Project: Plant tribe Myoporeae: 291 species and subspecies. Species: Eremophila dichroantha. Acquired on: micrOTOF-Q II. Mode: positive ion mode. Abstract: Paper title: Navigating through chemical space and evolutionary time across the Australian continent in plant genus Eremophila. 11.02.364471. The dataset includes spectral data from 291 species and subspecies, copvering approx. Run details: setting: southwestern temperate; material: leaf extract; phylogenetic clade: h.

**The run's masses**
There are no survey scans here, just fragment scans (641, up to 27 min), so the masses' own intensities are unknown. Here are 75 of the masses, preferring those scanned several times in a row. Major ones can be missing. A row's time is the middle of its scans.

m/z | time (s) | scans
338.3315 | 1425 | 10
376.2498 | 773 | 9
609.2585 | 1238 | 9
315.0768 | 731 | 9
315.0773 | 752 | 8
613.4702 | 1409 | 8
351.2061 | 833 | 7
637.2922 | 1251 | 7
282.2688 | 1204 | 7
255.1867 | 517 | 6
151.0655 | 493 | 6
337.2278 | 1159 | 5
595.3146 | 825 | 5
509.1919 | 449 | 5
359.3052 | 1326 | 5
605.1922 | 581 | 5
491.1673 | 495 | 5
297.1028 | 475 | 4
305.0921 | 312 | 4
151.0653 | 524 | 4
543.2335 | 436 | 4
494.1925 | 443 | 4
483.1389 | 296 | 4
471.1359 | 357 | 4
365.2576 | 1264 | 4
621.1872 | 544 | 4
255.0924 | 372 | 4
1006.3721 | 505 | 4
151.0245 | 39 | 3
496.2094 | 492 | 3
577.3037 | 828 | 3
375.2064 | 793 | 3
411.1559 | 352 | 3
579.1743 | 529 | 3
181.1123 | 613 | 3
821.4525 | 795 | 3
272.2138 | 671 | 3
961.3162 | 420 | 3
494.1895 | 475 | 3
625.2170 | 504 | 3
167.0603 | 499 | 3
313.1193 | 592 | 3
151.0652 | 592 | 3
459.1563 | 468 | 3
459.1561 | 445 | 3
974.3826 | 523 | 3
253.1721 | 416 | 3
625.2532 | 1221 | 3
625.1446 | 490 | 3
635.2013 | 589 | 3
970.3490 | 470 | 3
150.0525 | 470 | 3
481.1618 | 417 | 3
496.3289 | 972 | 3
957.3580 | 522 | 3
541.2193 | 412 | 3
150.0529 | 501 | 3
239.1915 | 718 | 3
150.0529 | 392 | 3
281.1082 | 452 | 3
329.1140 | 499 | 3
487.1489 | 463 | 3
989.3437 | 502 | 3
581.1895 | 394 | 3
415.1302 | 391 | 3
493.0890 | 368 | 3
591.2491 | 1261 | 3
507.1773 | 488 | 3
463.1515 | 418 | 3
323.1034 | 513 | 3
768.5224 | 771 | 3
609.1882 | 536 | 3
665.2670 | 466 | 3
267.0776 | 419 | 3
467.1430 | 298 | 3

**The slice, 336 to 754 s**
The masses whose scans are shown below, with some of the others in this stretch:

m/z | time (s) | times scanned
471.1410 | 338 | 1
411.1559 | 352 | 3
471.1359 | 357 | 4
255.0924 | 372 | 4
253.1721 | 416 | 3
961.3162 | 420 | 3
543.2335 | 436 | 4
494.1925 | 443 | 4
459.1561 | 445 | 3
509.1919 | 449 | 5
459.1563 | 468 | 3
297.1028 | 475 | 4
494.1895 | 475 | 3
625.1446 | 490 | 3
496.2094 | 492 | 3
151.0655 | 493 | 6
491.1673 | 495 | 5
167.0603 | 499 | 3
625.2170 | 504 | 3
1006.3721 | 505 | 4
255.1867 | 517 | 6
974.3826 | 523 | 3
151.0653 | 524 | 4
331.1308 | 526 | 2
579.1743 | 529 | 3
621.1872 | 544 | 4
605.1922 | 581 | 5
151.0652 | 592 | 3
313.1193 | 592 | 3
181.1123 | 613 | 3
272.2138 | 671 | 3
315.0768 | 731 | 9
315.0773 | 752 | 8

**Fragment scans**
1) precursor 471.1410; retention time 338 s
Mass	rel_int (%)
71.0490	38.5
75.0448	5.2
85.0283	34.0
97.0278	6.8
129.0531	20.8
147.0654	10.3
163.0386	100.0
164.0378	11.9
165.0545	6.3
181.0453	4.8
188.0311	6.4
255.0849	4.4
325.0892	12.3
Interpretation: Likely metal adduct ion. Estimated probability 0.58.

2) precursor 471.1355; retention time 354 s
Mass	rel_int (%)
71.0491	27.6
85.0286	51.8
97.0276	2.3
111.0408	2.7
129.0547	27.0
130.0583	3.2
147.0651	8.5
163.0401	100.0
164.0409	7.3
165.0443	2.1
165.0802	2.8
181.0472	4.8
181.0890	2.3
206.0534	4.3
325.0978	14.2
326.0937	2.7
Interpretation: Likely metal adduct ion. Estimated probability 0.58.

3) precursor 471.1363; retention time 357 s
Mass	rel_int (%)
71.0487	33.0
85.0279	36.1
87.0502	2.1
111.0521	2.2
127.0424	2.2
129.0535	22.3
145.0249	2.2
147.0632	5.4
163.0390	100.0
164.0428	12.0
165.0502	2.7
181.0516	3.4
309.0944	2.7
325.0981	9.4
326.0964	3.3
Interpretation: Likely metal adduct ion. Estimated probability 0.58.

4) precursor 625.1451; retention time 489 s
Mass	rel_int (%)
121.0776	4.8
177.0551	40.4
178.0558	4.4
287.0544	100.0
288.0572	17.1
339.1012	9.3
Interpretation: C31H29O14+; most likely C31H28O14 as [M+H]+. No structure assigned. Estimated probability 0.91. Likely class: Flavonoids.
Ranked candidates for C31H28O14 [M+H]+:
10% Buddlenoid b, COc1cc(C=CC(=O)OCC2OC(Oc3cc(O)c4c(=O)c(O)c(-c5ccc(O)cc5)oc4c3)C(O)C(O)C2O)ccc1O
4% COc1cc(C=CC(=O)OCC2OC(Oc3cc(O)c4c(=O)cc(-c5ccc(O)c(O)c5)oc4c3)C(O)C(O)C2O)ccc1O
86% none of these
Peak formulas, by exact mass:
m/z 177.0551 C10H9O3+
m/z 287.0544 C15H11O6+
m/z 339.1012 C23H15O3+

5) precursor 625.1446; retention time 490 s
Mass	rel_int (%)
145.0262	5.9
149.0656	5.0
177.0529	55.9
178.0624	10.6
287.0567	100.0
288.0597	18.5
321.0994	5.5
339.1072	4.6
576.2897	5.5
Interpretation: Tentatively COc1cc(C=CC(=O)OCC2OC(Oc3cc(O)c4c(=O)cc(-c5ccc(O)c(O)c5)oc4c3)C(O)C(O)C2O)ccc1O or a related isomer (C31H28O14, [M+H]+). Estimated probability 0.52. Likely class: Flavonoids.
Ranked candidates for C31H28O14 [M+H]+:
11% COc1cc(C=CC(=O)OCC2OC(Oc3cc(O)c4c(=O)cc(-c5ccc(O)c(O)c5)oc4c3)C(O)C(O)C2O)ccc1O
89% none of these
Peak formulas, by exact mass:
m/z 177.0529 C10H9O3+
m/z 287.0567 C15H11O6+
m/z 339.1072 C16H19O8+

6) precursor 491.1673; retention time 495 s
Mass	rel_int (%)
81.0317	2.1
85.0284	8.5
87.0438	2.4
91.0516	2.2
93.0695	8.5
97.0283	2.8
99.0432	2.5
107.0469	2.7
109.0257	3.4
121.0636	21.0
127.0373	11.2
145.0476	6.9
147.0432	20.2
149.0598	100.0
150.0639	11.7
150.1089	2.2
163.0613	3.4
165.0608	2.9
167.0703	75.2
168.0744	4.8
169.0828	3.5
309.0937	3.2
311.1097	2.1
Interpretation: C21H31O13+; most likely C21H30O13 as [M+H]+. No structure assigned. Estimated probability 0.72.
Peak formulas, by exact mass:
m/z 85.0284 C4H5O2+
m/z 93.0695 C7H9+
m/z 121.0636 C8H9O+
m/z 127.0373 C6H7O3+
m/z 145.0476 C6H9O4+
m/z 147.0432 C9H7O2+
m/z 149.0598 C9H9O2+
m/z 167.0703 C9H11O3+

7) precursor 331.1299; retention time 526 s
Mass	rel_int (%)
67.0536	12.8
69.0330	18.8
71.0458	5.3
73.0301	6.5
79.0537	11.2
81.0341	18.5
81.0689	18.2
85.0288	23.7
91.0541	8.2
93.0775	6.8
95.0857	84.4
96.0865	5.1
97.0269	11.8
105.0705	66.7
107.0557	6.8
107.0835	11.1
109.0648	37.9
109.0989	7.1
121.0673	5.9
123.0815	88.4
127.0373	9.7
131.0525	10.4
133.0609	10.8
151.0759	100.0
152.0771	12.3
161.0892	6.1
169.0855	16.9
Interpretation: Best ion formula, uncertain: C12H24N2NaO5S+. The call may need more than this one scan. Estimated probability 0.51.
Peak formulas, by exact mass:
m/z 69.0330 C4H5O+
m/z 73.0301 C3H5O2+
m/z 79.0537 C6H7+
m/z 81.0341 C5H5O+
m/z 85.0288 C4H5O2+
m/z 91.0541 C7H7+
m/z 95.0857 C7H11+
m/z 105.0705 C8H9+
m/z 109.0648 C7H9O+
m/z 121.0673 C5H13OS+
m/z 123.0815 C8H11O+
m/z 131.0525 C6H11OS+
m/z 151.0759 C9H11O2+
m/z 169.0855 C9H13O3+

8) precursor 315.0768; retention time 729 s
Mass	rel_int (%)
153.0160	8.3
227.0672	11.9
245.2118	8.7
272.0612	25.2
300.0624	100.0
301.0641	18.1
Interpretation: Likely metal adduct ion. Estimated probability 0.62.

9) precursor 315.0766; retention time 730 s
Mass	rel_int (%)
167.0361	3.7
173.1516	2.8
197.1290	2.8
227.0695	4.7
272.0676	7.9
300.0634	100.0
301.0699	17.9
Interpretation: Likely metal adduct ion. Estimated probability 0.62.

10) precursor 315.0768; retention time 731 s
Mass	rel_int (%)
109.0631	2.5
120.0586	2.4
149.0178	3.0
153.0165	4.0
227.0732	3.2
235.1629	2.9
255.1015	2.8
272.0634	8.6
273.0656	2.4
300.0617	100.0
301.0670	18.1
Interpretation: Likely metal adduct ion. Estimated probability 0.62.

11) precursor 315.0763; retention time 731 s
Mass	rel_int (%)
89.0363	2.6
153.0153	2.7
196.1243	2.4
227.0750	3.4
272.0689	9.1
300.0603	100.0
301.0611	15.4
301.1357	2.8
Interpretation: Likely metal adduct ion. Estimated probability 0.62.

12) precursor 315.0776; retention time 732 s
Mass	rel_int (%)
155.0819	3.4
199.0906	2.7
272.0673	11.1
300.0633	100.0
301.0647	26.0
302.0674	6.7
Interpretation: Likely metal adduct ion. Estimated probability 0.62.

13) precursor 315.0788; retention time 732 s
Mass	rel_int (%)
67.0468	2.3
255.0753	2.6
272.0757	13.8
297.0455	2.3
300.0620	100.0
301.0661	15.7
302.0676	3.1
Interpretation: Likely metal adduct ion. Estimated probability 0.62.

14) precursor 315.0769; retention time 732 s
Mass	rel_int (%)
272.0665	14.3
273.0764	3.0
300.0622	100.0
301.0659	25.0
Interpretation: Likely metal adduct ion. Estimated probability 0.62.

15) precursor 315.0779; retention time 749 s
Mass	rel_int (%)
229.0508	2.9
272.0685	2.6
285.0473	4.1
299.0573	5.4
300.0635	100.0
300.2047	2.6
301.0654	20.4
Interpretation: Likely metal adduct ion. Estimated probability 0.62.

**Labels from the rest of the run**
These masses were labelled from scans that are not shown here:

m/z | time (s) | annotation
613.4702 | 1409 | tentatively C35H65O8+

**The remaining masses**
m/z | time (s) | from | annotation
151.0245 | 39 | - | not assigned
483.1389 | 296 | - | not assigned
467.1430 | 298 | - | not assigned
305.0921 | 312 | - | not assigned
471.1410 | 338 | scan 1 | probably a metal adduct ion
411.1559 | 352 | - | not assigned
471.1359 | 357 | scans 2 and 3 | probably a metal adduct ion
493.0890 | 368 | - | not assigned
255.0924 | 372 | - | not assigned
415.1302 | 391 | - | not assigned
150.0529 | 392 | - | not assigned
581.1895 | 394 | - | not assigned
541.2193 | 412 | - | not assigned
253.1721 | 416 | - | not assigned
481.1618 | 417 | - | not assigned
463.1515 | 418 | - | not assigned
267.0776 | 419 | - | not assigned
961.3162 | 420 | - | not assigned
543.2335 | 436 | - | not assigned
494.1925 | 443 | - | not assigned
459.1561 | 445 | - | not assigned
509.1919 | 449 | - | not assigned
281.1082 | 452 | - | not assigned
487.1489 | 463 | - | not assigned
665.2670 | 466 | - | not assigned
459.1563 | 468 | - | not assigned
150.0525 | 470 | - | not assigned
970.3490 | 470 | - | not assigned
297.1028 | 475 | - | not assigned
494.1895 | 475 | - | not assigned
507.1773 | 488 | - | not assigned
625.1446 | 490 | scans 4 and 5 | tentatively COc1cc(C=CC(=O)OCC2OC(Oc3cc(O)c4c(=O)cc(-c5ccc(O)c(O)c5)oc4c3)C(O)C(O)C2O)ccc1O or an isomer, C31H28O14 [M+H]+
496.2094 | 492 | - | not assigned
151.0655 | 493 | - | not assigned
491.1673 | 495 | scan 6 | probably C21H30O13 [M+H]+
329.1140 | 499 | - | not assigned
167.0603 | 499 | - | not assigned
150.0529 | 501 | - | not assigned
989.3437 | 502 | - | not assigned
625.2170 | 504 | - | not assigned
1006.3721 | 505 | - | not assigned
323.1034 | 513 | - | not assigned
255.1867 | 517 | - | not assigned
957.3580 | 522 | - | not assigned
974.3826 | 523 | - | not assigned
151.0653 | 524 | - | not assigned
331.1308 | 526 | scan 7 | tentatively C12H24N2NaO5S+
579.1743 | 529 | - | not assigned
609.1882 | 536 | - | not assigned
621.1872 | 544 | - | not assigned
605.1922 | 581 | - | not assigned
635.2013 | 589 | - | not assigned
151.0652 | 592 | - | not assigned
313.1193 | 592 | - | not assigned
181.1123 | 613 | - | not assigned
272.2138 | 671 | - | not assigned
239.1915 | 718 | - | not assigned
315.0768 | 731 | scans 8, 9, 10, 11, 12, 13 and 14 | probably a metal adduct ion
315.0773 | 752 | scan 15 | probably a metal adduct ion
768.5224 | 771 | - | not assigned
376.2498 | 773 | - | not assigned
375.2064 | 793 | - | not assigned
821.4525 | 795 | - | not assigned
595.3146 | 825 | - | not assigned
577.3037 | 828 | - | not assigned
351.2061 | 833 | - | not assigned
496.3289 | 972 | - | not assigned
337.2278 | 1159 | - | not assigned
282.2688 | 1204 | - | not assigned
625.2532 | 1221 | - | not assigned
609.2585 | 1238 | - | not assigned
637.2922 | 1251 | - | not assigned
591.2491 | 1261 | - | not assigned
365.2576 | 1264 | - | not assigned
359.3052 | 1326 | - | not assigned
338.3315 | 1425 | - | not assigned